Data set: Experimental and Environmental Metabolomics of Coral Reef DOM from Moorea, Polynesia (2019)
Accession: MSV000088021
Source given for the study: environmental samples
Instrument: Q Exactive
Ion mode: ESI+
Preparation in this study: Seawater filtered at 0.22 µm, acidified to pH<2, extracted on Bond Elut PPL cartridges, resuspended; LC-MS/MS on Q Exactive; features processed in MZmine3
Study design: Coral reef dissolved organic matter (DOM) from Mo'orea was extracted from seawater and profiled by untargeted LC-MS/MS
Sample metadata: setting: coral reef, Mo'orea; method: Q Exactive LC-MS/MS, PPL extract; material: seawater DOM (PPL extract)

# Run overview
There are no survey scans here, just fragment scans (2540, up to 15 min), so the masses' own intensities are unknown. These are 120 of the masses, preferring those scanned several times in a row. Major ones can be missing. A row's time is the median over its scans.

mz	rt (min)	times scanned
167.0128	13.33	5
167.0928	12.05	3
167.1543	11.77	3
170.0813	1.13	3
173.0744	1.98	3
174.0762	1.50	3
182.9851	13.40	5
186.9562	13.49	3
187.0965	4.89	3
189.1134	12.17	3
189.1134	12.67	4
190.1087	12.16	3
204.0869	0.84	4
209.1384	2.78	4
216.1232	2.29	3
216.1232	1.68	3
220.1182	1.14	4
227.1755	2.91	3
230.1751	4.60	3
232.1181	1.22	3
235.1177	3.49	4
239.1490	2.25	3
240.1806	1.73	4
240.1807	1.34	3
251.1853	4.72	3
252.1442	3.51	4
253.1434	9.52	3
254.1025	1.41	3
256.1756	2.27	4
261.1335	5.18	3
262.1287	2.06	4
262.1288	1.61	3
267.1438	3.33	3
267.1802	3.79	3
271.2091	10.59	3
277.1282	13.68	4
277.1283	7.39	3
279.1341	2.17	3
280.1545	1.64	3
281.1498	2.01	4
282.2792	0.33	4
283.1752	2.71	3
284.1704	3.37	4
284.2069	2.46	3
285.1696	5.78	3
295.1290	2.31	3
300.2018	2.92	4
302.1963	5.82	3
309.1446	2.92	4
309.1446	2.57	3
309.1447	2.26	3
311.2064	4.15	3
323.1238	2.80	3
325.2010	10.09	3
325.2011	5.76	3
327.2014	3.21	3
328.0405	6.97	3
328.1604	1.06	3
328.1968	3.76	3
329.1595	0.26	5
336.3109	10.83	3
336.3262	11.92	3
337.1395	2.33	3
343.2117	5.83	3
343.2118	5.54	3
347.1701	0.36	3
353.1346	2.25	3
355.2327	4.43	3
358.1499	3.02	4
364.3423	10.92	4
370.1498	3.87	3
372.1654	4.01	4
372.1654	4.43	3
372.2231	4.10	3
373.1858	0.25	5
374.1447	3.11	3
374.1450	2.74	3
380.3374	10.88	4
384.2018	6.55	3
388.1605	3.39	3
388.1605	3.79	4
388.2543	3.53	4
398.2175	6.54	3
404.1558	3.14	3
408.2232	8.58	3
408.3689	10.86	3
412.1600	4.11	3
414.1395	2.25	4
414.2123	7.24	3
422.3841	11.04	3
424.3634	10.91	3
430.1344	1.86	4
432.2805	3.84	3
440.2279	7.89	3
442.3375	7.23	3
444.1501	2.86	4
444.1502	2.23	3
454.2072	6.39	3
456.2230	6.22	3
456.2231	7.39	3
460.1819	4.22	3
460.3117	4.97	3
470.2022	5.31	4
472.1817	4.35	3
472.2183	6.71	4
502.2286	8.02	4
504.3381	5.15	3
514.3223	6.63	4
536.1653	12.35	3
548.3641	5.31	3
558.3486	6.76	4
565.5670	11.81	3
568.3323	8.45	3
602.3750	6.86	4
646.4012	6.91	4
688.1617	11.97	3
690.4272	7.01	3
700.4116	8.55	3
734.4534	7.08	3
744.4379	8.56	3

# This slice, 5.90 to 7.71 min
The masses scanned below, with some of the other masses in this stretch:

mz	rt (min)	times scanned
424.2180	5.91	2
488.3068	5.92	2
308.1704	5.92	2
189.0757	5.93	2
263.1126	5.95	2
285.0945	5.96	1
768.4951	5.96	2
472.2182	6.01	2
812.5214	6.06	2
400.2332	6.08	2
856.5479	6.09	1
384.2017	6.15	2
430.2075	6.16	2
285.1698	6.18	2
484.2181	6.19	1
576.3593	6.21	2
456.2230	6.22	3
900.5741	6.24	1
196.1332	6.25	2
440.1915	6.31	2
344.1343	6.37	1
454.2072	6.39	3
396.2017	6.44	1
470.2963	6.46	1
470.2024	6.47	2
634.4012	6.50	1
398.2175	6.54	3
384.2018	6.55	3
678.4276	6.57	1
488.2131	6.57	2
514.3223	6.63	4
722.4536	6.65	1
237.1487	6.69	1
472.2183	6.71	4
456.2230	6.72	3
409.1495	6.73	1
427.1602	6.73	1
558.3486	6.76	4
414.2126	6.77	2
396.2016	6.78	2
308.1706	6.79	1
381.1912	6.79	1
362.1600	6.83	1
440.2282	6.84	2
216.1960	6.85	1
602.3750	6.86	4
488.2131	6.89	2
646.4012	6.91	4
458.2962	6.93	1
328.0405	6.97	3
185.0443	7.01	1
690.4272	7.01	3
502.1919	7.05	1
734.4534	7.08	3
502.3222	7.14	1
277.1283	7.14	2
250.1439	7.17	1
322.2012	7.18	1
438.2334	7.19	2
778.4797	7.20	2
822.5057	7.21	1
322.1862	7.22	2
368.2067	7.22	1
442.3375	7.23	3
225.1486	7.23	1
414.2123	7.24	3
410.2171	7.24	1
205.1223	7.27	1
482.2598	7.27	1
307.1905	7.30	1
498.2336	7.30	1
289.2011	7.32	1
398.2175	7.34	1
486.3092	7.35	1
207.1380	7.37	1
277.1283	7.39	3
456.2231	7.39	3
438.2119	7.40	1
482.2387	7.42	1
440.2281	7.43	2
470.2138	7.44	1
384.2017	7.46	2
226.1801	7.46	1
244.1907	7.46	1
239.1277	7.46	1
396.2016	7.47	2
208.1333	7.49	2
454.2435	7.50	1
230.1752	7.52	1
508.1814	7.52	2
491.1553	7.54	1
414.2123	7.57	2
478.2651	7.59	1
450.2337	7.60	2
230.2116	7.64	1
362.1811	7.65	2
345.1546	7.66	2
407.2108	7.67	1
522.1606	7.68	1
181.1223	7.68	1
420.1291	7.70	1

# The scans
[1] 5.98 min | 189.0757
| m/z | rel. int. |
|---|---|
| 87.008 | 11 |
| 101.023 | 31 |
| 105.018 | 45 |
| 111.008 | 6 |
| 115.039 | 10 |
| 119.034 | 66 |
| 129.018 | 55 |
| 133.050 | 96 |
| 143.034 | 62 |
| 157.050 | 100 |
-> Composition C8H13O5+; not identified further. (p = 0.98).
Fragment ions:
157.050 = C7H9O4+ (loss of CH4O)
143.034 = C6H7O4+ (loss of C2H6O)
133.050 = C5H9O4+ (loss of C3H4O)
129.018 = C5H5O4+ (loss of C3H8O)
119.034 = C4H7O4+ (loss of C4H6O)
115.039 = C5H7O3+ (loss of C3H6O2)
111.008 = C5H3O3+
105.018 = C3H5O4+ (loss of C5H8O)
101.023 = C4H5O3+ (loss of C4H8O2)
87.008 = C3H3O3+ (loss of C5H10O2)
Candidates for C8H12O5 [M+H]+, with the chance of each:
0.23 1-O-ethyl 5-O-methyl 3-oxopentanedioate, CCOC(=O)CC(=O)CC(=O)OC
0.10 1-O-ethyl 3-O-methyl 2-acetylpropanedioate, CCOC(=O)C(C(C)=O)C(=O)OC
0.67 not listed

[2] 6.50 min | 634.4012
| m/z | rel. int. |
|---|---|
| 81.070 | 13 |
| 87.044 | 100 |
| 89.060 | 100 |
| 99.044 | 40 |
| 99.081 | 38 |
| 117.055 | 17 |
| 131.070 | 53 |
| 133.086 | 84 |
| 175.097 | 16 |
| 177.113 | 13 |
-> C28H60NO14+; most likely C28H56O14 as [M+NH4]+. No structure assigned. (p = 0.99).
Fragment ions:
177.113 = C8H17O4+
175.097 = C8H15O4+
133.086 = C6H13O3+
131.070 = C6H11O3+
117.055 = C5H9O3+
99.081 = C6H11O+
99.044 = C5H7O2+
89.060 = C4H9O2+
87.044 = C4H7O2+
81.070 = C6H9+

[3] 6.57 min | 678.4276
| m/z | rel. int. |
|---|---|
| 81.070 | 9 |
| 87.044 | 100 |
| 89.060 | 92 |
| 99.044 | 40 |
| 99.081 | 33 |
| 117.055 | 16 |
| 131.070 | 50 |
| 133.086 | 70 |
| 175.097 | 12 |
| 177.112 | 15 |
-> C30H64NO15+; most likely C30H60O15 as [M+NH4]+. No structure assigned. (p = 0.98).
Fragment ions:
177.112 = C8H17O4+
175.097 = C8H15O4+
133.086 = C6H13O3+
131.070 = C6H11O3+
117.055 = C5H9O3+
99.081 = C6H11O+
99.044 = C5H7O2+
89.060 = C4H9O2+
87.044 = C4H7O2+
81.070 = C6H9+

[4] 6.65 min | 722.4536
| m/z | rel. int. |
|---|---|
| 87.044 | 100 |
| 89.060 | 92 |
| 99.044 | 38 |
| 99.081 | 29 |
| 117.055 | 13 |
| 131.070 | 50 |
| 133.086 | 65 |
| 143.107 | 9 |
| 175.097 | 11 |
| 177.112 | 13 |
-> C32H68NO16+; most likely C32H64O16 as [M+NH4]+. No structure assigned. (p = 0.98).
Fragment ions:
177.112 = C8H17O4+
175.097 = C8H15O4+
143.107 = C8H15O2+
133.086 = C6H13O3+
131.070 = C6H11O3+
117.055 = C5H9O3+
99.081 = C6H11O+
99.044 = C5H7O2+
89.060 = C4H9O2+
87.044 = C4H7O2+

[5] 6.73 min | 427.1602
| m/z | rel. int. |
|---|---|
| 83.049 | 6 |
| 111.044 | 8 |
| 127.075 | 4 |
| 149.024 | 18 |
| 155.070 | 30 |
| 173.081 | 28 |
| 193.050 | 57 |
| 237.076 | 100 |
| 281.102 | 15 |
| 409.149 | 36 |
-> C20H27O10+; most likely C20H26O10 as [M+H]+. No structure assigned. (p = 0.87).
Fragment ions:
409.149 = C20H25O9+ (loss of H2O)
281.102 = C14H17O6+ (loss of C6H10O4)
237.076 = C12H13O5+ (loss of C8H14O5)
193.050 = C10H9O4+
173.081 = C8H13O4+
155.070 = C8H11O3+
149.024 = C8H5O3+
111.044 = C6H7O2+
83.049 = C5H7O+

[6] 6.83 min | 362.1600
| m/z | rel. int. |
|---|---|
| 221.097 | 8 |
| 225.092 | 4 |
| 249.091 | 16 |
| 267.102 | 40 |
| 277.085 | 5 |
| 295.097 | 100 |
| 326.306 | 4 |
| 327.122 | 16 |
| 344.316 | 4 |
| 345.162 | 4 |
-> C19H24NO6+; most likely C19H20O6 as [M+NH4]+. No structure assigned. (p = 0.98).
Fragment ions:
327.122 = C19H19O5+ (loss of H2O + NH3)
295.097 = C18H15O4+
267.102 = C17H15O3+
249.091 = C17H13O2+
221.097 = C16H13O+

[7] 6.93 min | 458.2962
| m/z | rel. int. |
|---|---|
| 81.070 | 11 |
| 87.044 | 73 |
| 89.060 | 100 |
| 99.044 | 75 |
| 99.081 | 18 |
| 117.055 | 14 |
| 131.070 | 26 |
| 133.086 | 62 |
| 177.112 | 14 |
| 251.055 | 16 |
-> C20H44NO10+; most likely C20H40O10 as [M+NH4]+. No structure assigned. (p = 0.98).
Fragment ions:
177.112 = C8H17O4+
133.086 = C6H13O3+
131.070 = C6H11O3+
117.055 = C5H9O3+
99.081 = C6H11O+
99.044 = C5H7O2+
89.060 = C4H9O2+
87.044 = C4H7O2+
81.070 = C6H9+

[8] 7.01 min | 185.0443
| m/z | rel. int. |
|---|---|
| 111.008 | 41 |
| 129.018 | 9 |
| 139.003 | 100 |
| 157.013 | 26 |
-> Composition C8H9O5+; not identified further. (p = 1.00).
Fragment ions:
157.013 = C6H5O5+ (loss of C2H4)
129.018 = C5H5O4+ (loss of C3H4O)
111.008 = C5H3O3+ (loss of C3H6O2)

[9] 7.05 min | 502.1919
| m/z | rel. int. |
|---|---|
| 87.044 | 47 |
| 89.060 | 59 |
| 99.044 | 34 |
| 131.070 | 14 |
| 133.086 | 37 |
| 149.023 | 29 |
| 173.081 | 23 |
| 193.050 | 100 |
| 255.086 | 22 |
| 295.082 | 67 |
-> C22H32NO12+; most likely C22H28O12 as [M+NH4]+. No structure assigned. (p = 0.98).
Fragment ions:
295.082 = C14H15O7+
255.086 = C12H15O6+
193.050 = C10H9O4+
173.081 = C8H13O4+
149.023 = C8H5O3+
133.086 = C6H13O3+
131.070 = C6H11O3+
99.044 = C5H7O2+
89.060 = C4H9O2+
87.044 = C4H7O2+

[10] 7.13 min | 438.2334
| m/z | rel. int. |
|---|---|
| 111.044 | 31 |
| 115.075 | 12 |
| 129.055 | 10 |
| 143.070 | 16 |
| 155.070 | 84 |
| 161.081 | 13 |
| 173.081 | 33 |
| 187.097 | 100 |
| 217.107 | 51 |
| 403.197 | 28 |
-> C19H36NO10+; most likely C19H32O10 as [M+NH4]+. No structure assigned. (p = 0.99). Likely class: Carboxylic acids and derivatives.
Fragment ions:
403.197 = C19H31O9+ (loss of H2O + NH3)
217.107 = C10H17O5+
187.097 = C9H15O4+
173.081 = C8H13O4+
161.081 = C7H13O4+
155.070 = C8H11O3+
143.070 = C7H11O3+
129.055 = C6H9O3+
115.075 = C6H11O2+
111.044 = C6H7O2+

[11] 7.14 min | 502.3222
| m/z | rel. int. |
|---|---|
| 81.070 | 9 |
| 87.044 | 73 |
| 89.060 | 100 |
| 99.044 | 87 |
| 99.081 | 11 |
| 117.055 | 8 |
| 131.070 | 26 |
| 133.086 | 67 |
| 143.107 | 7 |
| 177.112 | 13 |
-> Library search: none. Tentative formulas, best first: C22H48NO11+ 0.47. By mass alone: 143.107 C8H15O2+, 133.086 C6H13O3+, 131.070 C6H11O3+, 117.055 C5H9O3+, 99.081 C6H11O+, 99.044 C5H7O2+, 89.060 C4H9O2+, 87.044 C4H7O2+, 81.070 C6H9+.

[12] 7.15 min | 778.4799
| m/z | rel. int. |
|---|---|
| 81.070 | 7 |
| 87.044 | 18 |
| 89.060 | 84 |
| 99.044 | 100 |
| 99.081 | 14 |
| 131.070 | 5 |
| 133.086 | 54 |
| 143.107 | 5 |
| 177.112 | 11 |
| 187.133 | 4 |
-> C35H72NO17+; most likely C35H68O17 as [M+NH4]+. No structure assigned. (p = 0.99).
Fragment ions:
177.112 = C8H17O4+
143.107 = C8H15O2+
133.086 = C6H13O3+
131.070 = C6H11O3+
99.081 = C6H11O+
99.044 = C5H7O2+
89.060 = C4H9O2+
87.044 = C4H7O2+
81.070 = C6H9+
Candidates for C35H68O17 [M+NH4]+, with the chance of each:
0.16 C#CCOCCOCCOCCOCCOCCOCCOCCOCCOCCOCCOCCOCCOCCOCCOCCOCCO
0.84 not listed

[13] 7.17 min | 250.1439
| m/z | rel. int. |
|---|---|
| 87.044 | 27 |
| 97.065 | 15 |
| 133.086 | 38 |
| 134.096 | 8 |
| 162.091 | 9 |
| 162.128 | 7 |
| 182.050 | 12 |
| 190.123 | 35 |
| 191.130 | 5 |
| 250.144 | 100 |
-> Composition C14H20NO3+; not identified further. (p = 1.00).
Fragment ions:
250.144 = C14H20NO3+ (precursor)
191.130 = C12H17NO+•
190.123 = C12H16NO+ (loss of C2H4O2)
162.128 = C11H16N+ (loss of C3H4O3)
162.091 = C10H12NO+ (loss of C4H8O2)
134.096 = C9H12N+ (loss of C5H8O3)
97.065 = C6H9O+ (loss of C8H11NO2)
87.044 = C4H7O2+ (loss of C10H13NO)

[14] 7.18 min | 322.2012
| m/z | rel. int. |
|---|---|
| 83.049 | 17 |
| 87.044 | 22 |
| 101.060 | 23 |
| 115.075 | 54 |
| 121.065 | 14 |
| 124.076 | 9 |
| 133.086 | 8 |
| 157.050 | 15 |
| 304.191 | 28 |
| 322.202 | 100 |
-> Composition C18H28NO4+; not identified further. (p = 1.00).
Fragment ions:
322.202 = C18H28NO4+ (precursor)
304.191 = C18H26NO3+ (loss of H2O)
157.050 = C7H9O4+ (loss of C11H19N)
124.076 = C7H10NO+ (loss of C11H18O3)
121.065 = C8H9O+
115.075 = C6H11O2+
101.060 = C5H9O2+
87.044 = C4H7O2+
83.049 = C5H7O+

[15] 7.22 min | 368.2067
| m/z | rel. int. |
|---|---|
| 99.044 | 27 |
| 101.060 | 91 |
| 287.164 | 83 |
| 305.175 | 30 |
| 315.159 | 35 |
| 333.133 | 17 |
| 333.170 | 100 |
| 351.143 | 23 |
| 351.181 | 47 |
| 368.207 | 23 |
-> C19H30NO6+; most likely C19H26O6 as [M+NH4]+. No structure assigned. (p = 0.97).
Fragment ions:
368.207 = C19H30NO6+ (precursor)
351.181 = C19H27O6+ (loss of NH3)
333.170 = C19H25O5+ (loss of H2O + NH3)
315.159 = C19H23O4+ (loss of 2 H2O + NH3)
305.175 = C18H25O4+ (loss of CH5NO2)
287.164 = C18H23O3+
101.060 = C5H9O2+
99.044 = C5H7O2+

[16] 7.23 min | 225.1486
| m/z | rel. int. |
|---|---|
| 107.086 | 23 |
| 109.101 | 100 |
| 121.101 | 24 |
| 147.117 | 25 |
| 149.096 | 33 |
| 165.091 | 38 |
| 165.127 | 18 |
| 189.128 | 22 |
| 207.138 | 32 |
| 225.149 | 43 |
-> C13H21O3+; most likely C13H20O3 as [M+H]+. No structure assigned. (p = 0.90).
Fragment ions:
225.149 = C13H21O3+ (precursor)
207.138 = C13H19O2+ (loss of H2O)
189.128 = C13H17O+ (loss of 2 H2O)
165.127 = C11H17O+ (loss of C2H4O2)
165.091 = C10H13O2+ (loss of C3H8O)
149.096 = C10H13O+ (loss of C3H8O2)
147.117 = C11H15+ (loss of C2H6O3)
121.101 = C9H13+ (loss of C4H8O3)
109.101 = C8H13+ (loss of C5H8O3)
107.086 = C8H11+ (loss of C5H10O3)

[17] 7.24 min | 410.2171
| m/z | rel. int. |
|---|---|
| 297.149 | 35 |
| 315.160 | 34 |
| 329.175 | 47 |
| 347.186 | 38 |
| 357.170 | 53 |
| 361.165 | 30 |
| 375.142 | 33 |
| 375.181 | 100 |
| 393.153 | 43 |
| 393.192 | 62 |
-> C21H32NO7+; most likely C21H28O7 as [M+NH4]+. No structure assigned. (p = 0.97).
Fragment ions:
393.192 = C21H29O7+ (loss of NH3)
375.181 = C21H27O6+ (loss of H2O + NH3)
361.165 = C20H25O6+
357.170 = C21H25O5+ (loss of 2 H2O + NH3)
347.186 = C20H27O5+ (loss of CH5NO2)
329.175 = C20H25O4+
315.160 = C19H23O4+
297.149 = C19H21O3+

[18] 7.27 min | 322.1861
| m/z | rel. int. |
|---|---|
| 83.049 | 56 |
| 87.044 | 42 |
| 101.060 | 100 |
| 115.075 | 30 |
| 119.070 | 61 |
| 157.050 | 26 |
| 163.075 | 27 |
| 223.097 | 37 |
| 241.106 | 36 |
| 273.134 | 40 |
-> C14H28NO7+; most likely C14H24O7 as [M+NH4]+. No structure assigned. (p = 0.97).
Fragment ions:
273.134 = C13H21O6+
241.106 = C12H17O5+
223.097 = C12H15O4+
163.075 = C10H11O2+
157.050 = C7H9O4+
119.070 = C5H11O3+
115.075 = C6H11O2+
101.060 = C5H9O2+
87.044 = C4H7O2+
83.049 = C5H7O+
Candidates for C14H24O7 [M+NH4]+, with the chance of each:
0.14 COC(=O)CC(C)OC(=O)CC(C)OC(=O)CC(C)OC
0.86 not listed

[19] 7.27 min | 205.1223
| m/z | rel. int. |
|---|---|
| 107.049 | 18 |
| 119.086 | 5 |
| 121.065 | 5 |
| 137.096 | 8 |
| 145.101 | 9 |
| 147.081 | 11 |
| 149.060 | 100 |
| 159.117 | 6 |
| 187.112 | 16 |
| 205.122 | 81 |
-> Composition C13H17O2+; not identified further. (p = 1.00).
Fragment ions:
205.122 = C13H17O2+ (precursor)
187.112 = C13H15O+ (loss of H2O)
159.117 = C12H15+ (loss of CH2O2)
149.060 = C9H9O2+ (loss of C4H8)
147.081 = C10H11O+ (loss of C3H6O)
145.101 = C11H13+ (loss of C2H4O2)
137.096 = C9H13O+ (loss of C4H4O)
121.065 = C8H9O+ (loss of C5H8O)
119.086 = C9H11+ (loss of C4H6O2)
107.049 = C7H7O+ (loss of C6H10O)

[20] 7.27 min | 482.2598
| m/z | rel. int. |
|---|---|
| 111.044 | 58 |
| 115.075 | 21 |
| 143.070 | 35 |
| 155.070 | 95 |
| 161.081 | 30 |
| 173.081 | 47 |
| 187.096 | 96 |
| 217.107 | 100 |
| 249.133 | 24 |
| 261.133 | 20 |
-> C21H40NO11+; most likely C21H36O11 as [M+NH4]+. No structure assigned. (p = 0.96).
Fragment ions:
261.133 = C12H21O6+
249.133 = C11H21O6+
217.107 = C10H17O5+
187.096 = C9H15O4+
173.081 = C8H13O4+
161.081 = C7H13O4+
155.070 = C8H11O3+
143.070 = C7H11O3+
115.075 = C6H11O2+
111.044 = C6H7O2+

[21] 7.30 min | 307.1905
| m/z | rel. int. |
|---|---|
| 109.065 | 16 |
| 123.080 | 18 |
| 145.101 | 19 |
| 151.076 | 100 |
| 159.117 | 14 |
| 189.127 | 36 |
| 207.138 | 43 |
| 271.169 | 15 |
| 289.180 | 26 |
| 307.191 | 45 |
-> Composition C18H27O4+; not identified further. (p = 1.00).
Fragment ions:
307.191 = C18H27O4+ (precursor)
289.180 = C18H25O3+ (loss of H2O)
271.169 = C18H23O2+ (loss of 2 H2O)
207.138 = C13H19O2+ (loss of C5H8O2)
189.127 = C13H17O+ (loss of C5H10O3)
159.117 = C12H15+ (loss of C6H12O4)
151.076 = C9H11O2+ (loss of C9H16O2)
145.101 = C11H13+ (loss of C7H14O4)
123.080 = C8H11O+ (loss of C10H16O3)
109.065 = C7H9O+ (loss of C11H18O3)

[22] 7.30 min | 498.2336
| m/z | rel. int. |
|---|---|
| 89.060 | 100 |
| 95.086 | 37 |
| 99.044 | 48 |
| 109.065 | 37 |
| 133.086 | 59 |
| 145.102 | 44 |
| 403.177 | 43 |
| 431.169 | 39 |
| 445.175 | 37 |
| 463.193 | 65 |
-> C24H36NO10+; most likely C24H32O10 as [M+NH4]+. No structure assigned. (p = 0.97).
Fragment ions:
431.169 = C23H27O8+
145.102 = C11H13+
133.086 = C6H13O3+
109.065 = C7H9O+
99.044 = C5H7O2+
95.086 = C7H11+
89.060 = C4H9O2+

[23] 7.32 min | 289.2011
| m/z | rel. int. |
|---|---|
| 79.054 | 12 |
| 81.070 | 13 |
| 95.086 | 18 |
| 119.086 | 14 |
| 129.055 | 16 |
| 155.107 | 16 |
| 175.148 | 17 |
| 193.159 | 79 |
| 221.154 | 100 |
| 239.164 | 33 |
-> C15H29O5+; most likely C15H28O5 as [M+H]+. No structure assigned. (p = 1.00).
Fragment ions:
239.164 = C14H23O3+
221.154 = C14H21O2+
193.159 = C13H21O+
175.148 = C13H19+
155.107 = C9H15O2+ (loss of C6H14O3)
129.055 = C6H9O3+ (loss of C9H20O2)
119.086 = C9H11+
95.086 = C7H11+ (loss of C8H18O5)
81.070 = C6H9+
79.054 = C6H7+

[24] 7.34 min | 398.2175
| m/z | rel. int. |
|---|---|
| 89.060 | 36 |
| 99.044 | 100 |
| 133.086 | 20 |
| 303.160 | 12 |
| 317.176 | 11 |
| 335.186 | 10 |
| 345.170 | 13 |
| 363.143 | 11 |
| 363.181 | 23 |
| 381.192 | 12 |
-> C20H32NO7+; most likely C20H28O7 as [M+NH4]+. No structure assigned. (p = 1.00).
Fragment ions:
381.192 = C20H29O7+ (loss of NH3)
363.181 = C20H27O6+ (loss of H2O + NH3)
345.170 = C20H25O5+ (loss of 2 H2O + NH3)
335.186 = C19H27O5+ (loss of CH5NO2)
317.176 = C19H25O4+
303.160 = C18H23O4+
133.086 = C6H13O3+
99.044 = C5H7O2+
89.060 = C4H9O2+

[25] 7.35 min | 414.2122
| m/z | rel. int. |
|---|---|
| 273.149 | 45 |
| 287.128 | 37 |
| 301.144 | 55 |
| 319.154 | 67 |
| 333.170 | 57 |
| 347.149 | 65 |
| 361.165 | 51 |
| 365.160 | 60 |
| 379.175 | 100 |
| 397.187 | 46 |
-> C20H32NO8+; most likely C20H28O8 as [M+NH4]+. No structure assigned. (p = 0.96).
Fragment ions:
379.175 = C20H27O7+ (loss of H2O + NH3)
365.160 = C19H25O7+
361.165 = C20H25O6+ (loss of 2 H2O + NH3)
347.149 = C19H23O6+
333.170 = C19H25O5+
319.154 = C18H23O5+
301.144 = C18H21O4+
287.128 = C17H19O4+
273.149 = C17H21O3+

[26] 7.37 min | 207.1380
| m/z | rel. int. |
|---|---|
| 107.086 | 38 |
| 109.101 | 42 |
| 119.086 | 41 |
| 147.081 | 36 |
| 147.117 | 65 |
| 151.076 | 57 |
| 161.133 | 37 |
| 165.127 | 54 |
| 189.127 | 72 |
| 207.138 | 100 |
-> Composition C13H19O2+; not identified further. (p = 1.00).
Fragment ions:
207.138 = C13H19O2+ (precursor)
189.127 = C13H17O+ (loss of H2O)
165.127 = C11H17O+ (loss of C2H2O)
161.133 = C12H17+ (loss of CH2O2)
151.076 = C9H11O2+ (loss of C4H8)
147.117 = C11H15+ (loss of C2H4O2)
147.081 = C10H11O+ (loss of C3H8O)
119.086 = C9H11+ (loss of C4H8O2)
109.101 = C8H13+ (loss of C5H6O2)
107.086 = C8H11+ (loss of C5H8O2)

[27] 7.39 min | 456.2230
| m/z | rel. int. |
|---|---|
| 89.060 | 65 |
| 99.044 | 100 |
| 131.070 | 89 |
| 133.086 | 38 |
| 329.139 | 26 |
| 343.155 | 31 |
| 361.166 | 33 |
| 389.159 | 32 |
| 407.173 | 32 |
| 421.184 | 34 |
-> C22H34NO9+; most likely C22H30O9 as [M+NH4]+. No structure assigned. (p = 0.94).
Fragment ions:
389.159 = C21H25O7+
361.166 = C20H25O6+
343.155 = C20H23O5+
329.139 = C19H21O5+
133.086 = C6H13O3+
131.070 = C6H11O3+
99.044 = C5H7O2+
89.060 = C4H9O2+

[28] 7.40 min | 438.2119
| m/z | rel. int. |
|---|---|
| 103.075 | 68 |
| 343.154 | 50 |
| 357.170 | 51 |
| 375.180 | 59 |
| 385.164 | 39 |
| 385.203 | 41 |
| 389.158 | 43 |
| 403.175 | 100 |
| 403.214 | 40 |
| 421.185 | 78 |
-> C22H32NO8+; most likely C22H28O8 as [M+NH4]+. No structure assigned. (p = 0.94).
Fragment ions:
421.185 = C22H29O8+ (loss of NH3)
403.175 = C22H27O7+ (loss of H2O + NH3)
385.164 = C22H25O6+ (loss of 2 H2O + NH3)
375.180 = C21H27O6+ (loss of CH5NO2)
357.170 = C21H25O5+
343.154 = C20H23O5+
103.075 = C5H11O2+

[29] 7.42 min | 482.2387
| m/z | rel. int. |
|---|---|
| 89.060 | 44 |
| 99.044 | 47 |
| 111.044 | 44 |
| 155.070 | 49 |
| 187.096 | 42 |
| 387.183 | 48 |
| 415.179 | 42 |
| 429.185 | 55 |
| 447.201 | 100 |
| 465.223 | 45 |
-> C24H36NO9+; most likely C24H32O9 as [M+NH4]+. No structure assigned. (p = 0.93).
Fragment ions:
447.201 = C24H31O8+ (loss of H2O + NH3)
187.096 = C9H15O4+
155.070 = C8H11O3+
111.044 = C6H7O2+
99.044 = C5H7O2+
89.060 = C4H9O2+

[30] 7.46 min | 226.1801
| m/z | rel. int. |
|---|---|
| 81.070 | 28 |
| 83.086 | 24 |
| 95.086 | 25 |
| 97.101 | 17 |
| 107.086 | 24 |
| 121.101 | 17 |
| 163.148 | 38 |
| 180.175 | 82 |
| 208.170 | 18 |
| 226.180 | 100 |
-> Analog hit: Brassylic acid | O=C(O)CCCCCCCCCCCC(=O)O | [M+H-H2O]+ | delta -0.9840 | +HN -O. That gives C13H24NO2+. Suggests O replaced by NH (such as acid to amide). The link is tentative.
Fragment ions:
226.180 = C13H24NO2+ (precursor)
208.170 = C13H22NO+ (loss of H2O)
180.175 = C12H22N+ (loss of CH2O2)
163.148 = C12H19+ (loss of CH5NO2)
121.101 = C9H13+ (loss of C4H11NO2)
107.086 = C8H11+ (loss of C5H13NO2)
97.101 = C7H13+ (loss of C6H11NO2)
95.086 = C7H11+ (loss of C6H13NO2)
83.086 = C6H11+ (loss of C7H13NO2)
81.070 = C6H9+ (loss of C7H15NO2)

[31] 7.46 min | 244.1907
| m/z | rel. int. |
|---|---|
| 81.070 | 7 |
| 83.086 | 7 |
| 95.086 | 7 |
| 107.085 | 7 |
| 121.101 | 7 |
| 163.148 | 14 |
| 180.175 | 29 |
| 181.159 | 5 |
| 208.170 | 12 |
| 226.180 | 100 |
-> C13H26NO3+; most likely C13H25NO3 as [M+H]+. No structure assigned. (p = 0.98). Likely class: Fatty Acyls.
Fragment ions:
226.180 = C13H24NO2+ (loss of H2O)
208.170 = C13H22NO+ (loss of 2 H2O)
181.159 = C12H21O+ (loss of CH5NO2)
180.175 = C12H22N+ (loss of CH2O2 + H2O)
163.148 = C12H19+
121.101 = C9H13+
107.085 = C8H11+
95.086 = C7H11+ (loss of C6H15NO3)
83.086 = C6H11+ (loss of C7H15NO3)
81.070 = C6H9+ (loss of C7H17NO3)
Candidates for C13H25NO3 [M+H]+, with the chance of each:
0.21 13-amino-13-oxotridecanoic acid, NC(=O)CCCCCCCCCCCC(=O)O (in silico)
0.79 not listed

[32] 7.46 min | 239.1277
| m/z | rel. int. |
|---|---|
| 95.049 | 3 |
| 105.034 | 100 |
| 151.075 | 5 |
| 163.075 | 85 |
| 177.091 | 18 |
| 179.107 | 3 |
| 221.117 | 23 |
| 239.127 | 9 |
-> C13H19O4+; most likely C13H18O4 as [M+H]+. No structure assigned. (p = 0.95).
Fragment ions:
239.127 = C13H19O4+ (precursor)
221.117 = C13H17O3+ (loss of H2O)
177.091 = C11H13O2+ (loss of C2H6O2)
163.075 = C10H11O2+ (loss of C3H8O2)
151.075 = C9H11O2+ (loss of C4H8O2)
105.034 = C7H5O+ (loss of C6H14O3)

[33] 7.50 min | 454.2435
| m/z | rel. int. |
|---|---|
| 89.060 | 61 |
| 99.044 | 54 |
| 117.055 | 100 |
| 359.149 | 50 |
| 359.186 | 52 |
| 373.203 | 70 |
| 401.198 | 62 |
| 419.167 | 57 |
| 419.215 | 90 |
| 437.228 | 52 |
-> Composition C23H36NO8+; not identified further. (p = 1.00).
Fragment ions:
359.186 = C21H27O5+
359.149 = C20H23O6+
117.055 = C5H9O3+
99.044 = C5H7O2+
89.060 = C4H9O2+

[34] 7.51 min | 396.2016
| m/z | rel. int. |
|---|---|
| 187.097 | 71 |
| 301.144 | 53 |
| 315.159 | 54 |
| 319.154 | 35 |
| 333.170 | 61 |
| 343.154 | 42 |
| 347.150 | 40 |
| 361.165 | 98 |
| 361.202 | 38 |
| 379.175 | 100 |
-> C20H30NO7+; most likely C20H26O7 as [M+NH4]+. No structure assigned. (p = 0.94).
Fragment ions:
379.175 = C20H27O7+ (loss of NH3)
361.165 = C20H25O6+ (loss of H2O + NH3)
347.150 = C19H23O6+
343.154 = C20H23O5+ (loss of 2 H2O + NH3)
333.170 = C19H25O5+ (loss of CH5NO2)
319.154 = C18H23O5+ (loss of C2H7NO2)
315.159 = C19H23O4+
301.144 = C18H21O4+
187.097 = C9H15O4+

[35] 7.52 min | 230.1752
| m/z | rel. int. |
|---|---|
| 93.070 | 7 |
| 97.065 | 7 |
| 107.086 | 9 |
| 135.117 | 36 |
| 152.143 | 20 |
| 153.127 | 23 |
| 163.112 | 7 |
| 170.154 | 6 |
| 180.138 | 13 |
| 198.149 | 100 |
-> C12H24NO3+; most likely C12H23NO3 as [M+H]+. No structure assigned. (p = 1.00). Likely class: Fatty Acyls.
Fragment ions:
198.149 = C11H20NO2+ (loss of CH4O)
180.138 = C11H18NO+
170.154 = C10H20NO+ (loss of C2H4O2)
163.112 = C11H15O+
153.127 = C10H17O+ (loss of C2H7NO2)
152.143 = C10H18N+ (loss of C2H6O3)
135.117 = C10H15+
107.086 = C8H11+
97.065 = C6H9O+ (loss of C6H15NO2)
93.070 = C7H9+

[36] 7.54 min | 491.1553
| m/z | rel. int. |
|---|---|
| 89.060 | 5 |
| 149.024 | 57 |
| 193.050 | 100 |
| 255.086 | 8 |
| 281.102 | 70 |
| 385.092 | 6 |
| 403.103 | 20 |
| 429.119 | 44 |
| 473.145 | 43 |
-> Composition C24H27O11+; not identified further. (p = 0.99).
Fragment ions:
473.145 = C24H25O10+ (loss of H2O)
429.119 = C22H21O9+ (loss of C2H6O2)
403.103 = C20H19O9+ (loss of C4H8O2)
385.092 = C20H17O8+ (loss of C4H10O3)
281.102 = C14H17O6+
255.086 = C12H15O6+
193.050 = C10H9O4+
149.024 = C8H5O3+
89.060 = C4H9O2+

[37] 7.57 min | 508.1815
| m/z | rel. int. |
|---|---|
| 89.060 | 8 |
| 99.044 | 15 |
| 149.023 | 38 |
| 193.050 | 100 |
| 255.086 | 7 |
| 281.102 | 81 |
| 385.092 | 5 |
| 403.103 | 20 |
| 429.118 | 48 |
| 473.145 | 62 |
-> [M+NH4]+ of C24H26O11; a weak lead is O=C(OCCO)c1ccc(C(=O)OCCOC(=O)c2ccc(C(=O)OCCOCCO)cc2)cc1 or something close to it. (p = 0.51).
Fragment ions:
473.145 = C24H25O10+ (loss of H2O + NH3)
429.118 = C22H21O9+
403.103 = C20H19O9+ (loss of C4H11NO2)
281.102 = C14H17O6+
255.086 = C12H15O6+
193.050 = C10H9O4+
149.023 = C8H5O3+
99.044 = C5H7O2+
89.060 = C4H9O2+
Candidates for C24H26O11 [M+NH4]+, with the chance of each:
0.14 O=C(OCCO)c1ccc(C(=O)OCCOC(=O)c2ccc(C(=O)OCCOCCO)cc2)cc1
0.86 not listed

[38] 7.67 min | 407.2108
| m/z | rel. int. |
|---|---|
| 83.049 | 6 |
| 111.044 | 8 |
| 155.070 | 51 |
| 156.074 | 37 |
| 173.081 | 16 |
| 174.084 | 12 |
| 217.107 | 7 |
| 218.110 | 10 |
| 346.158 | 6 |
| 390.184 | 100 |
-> Ion formula probably C18H32NO9+. What was isolated is the M+1 isotope of that ion.

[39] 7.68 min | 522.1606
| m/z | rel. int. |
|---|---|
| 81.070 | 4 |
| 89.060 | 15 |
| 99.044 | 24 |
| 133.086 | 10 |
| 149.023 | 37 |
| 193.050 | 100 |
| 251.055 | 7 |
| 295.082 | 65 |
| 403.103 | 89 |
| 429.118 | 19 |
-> C24H28NO12+; most likely C24H24O12 as [M+NH4]+. No structure assigned. (p = 0.99).
Fragment ions:
429.118 = C22H21O9+ (loss of C2H7NO3)
403.103 = C20H19O9+ (loss of C4H9NO3)
295.082 = C14H15O7+
251.055 = C12H11O6+
193.050 = C10H9O4+
149.023 = C8H5O3+
133.086 = C6H13O3+
99.044 = C5H7O2+
89.060 = C4H9O2+
81.070 = C6H9+

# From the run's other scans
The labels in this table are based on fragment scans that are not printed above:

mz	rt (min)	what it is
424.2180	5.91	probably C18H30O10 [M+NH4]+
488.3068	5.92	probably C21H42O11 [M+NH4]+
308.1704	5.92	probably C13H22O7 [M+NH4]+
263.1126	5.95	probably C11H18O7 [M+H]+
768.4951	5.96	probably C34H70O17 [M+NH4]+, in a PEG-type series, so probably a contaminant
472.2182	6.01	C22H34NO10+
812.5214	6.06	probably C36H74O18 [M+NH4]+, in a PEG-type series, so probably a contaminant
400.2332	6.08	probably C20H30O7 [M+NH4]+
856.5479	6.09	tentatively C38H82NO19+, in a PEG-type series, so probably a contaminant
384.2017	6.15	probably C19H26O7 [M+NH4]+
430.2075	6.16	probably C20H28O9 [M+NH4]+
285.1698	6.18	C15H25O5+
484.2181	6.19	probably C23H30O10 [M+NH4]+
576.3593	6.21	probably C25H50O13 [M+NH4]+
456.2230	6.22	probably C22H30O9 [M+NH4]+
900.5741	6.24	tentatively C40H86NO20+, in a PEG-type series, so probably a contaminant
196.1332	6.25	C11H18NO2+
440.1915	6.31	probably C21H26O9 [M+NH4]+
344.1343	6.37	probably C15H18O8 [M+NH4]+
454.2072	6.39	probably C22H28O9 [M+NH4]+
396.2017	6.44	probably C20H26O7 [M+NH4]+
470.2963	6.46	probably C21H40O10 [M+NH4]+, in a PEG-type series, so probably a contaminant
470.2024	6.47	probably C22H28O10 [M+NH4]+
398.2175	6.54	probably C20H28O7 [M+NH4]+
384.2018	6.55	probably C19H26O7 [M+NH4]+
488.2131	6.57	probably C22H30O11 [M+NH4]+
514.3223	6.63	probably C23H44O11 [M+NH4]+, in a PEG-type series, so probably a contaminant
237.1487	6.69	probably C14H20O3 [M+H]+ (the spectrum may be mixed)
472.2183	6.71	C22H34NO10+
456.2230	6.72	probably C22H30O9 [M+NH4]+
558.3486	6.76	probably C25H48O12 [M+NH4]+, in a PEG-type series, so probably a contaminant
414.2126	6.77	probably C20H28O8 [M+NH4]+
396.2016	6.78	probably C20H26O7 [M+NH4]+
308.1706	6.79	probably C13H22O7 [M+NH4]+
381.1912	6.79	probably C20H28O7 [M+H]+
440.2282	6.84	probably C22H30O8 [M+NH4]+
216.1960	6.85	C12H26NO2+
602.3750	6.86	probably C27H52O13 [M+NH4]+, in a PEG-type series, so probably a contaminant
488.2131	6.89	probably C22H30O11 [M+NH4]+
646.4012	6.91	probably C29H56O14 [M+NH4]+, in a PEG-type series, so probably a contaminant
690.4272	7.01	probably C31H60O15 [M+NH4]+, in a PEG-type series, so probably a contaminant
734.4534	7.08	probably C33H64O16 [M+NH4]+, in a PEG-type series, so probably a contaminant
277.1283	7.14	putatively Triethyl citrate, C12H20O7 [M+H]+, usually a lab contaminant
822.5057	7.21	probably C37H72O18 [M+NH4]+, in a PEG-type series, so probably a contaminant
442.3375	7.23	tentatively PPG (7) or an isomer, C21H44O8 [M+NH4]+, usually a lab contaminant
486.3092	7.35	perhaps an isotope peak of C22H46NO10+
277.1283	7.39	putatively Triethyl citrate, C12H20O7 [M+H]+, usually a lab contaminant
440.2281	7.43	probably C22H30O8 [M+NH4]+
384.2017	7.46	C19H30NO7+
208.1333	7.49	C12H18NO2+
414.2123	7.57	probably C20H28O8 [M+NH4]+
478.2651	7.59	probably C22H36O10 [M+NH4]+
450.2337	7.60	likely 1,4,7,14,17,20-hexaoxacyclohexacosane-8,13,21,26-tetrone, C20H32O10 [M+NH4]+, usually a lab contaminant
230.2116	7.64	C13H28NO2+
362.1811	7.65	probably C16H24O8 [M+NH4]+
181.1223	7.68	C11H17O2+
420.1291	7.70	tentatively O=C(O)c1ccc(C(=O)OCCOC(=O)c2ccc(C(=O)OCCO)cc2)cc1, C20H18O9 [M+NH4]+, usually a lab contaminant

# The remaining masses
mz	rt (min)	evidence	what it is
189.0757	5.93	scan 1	C8H13O5+
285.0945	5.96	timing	probably [M+Na]+ of the molecule that gives 263.1126 (C11H18O7)
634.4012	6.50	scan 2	probably C28H56O14 [M+NH4]+
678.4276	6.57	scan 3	probably C30H60O15 [M+NH4]+
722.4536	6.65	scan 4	probably C32H64O16 [M+NH4]+
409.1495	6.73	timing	probably [M+H-H2O]+ of the molecule that gives 427.1602 (C20H26O10)
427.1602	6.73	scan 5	probably C20H26O10 [M+H]+
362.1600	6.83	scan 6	probably C19H20O6 [M+NH4]+
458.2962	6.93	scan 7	probably C20H40O10 [M+NH4]+
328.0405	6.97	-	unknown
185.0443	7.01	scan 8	C8H9O5+
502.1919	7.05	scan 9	probably C22H28O12 [M+NH4]+
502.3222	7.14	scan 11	unknown
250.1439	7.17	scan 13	C14H20NO3+
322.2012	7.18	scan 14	C18H28NO4+
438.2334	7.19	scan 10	probably C19H32O10 [M+NH4]+
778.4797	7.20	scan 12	probably C35H68O17 [M+NH4]+, in a PEG-type series, so probably a contaminant
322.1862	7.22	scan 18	probably C14H24O7 [M+NH4]+
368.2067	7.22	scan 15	probably C19H26O6 [M+NH4]+
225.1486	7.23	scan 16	probably C13H20O3 [M+H]+
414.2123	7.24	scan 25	probably C20H28O8 [M+NH4]+
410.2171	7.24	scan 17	probably C21H28O7 [M+NH4]+
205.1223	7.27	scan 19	C13H17O2+
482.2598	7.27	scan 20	probably C21H36O11 [M+NH4]+
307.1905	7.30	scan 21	C18H27O4+
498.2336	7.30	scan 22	probably C24H32O10 [M+NH4]+
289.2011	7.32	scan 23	probably C15H28O5 [M+H]+
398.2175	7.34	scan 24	probably C20H28O7 [M+NH4]+
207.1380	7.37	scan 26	C13H19O2+
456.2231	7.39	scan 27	probably C22H30O9 [M+NH4]+
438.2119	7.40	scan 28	probably C22H28O8 [M+NH4]+
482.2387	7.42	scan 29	probably C24H32O9 [M+NH4]+
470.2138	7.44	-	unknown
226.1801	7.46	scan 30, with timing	probably [M+H-H2O]+ of the molecule that gives 244.1907 (C13H25NO3)
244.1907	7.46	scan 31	probably C13H25NO3 [M+H]+
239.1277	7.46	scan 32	probably C13H18O4 [M+H]+
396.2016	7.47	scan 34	probably C20H26O7 [M+NH4]+
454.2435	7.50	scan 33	C23H36NO8+
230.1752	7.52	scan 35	probably C12H23NO3 [M+H]+
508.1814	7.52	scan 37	tentatively O=C(OCCO)c1ccc(C(=O)OCCOC(=O)c2ccc(C(=O)OCCOCCO)cc2)cc1 or an isomer, C24H26O11 [M+NH4]+, usually a lab contaminant
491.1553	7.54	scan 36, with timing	probably [M+H]+ of the molecule that gives 508.1814 (C24H26O11), usually a lab contaminant
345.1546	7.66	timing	probably [M+H]+ of the molecule that gives 362.1811 (C16H24O8)
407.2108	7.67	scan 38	perhaps an isotope peak of C18H32NO9+
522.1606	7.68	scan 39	probably C24H24O12 [M+NH4]+

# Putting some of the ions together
- At 5.95 min, 2 masses probably come from one molecule, C11H18O7: 263.1126 [M+H]+ and 285.0945 [M+Na]+.
- At 6.73 min, 2 masses probably come from one molecule, C20H26O10: 427.1602 [M+H]+ and 409.1495 [M+H-H2O]+.
- At 7.46 min, 2 masses probably come from one molecule, C13H25NO3: 244.1907 [M+H]+ and 226.1801 [M+H-H2O]+.
- At 7.52 min, 2 masses probably come from one molecule, tentatively O=C(OCCO)c1ccc(C(=O)OCCOC(=O)c2ccc(C(=O)OCCOCCO)cc2)cc1 or an isomer (C24H26O11), usually a lab contaminant: 508.1814 [M+NH4]+ and 491.1553 [M+H]+.
- At 7.65 min, 2 masses probably come from one molecule, C16H24O8: 362.1811 [M+NH4]+ and 345.1546 [M+H]+.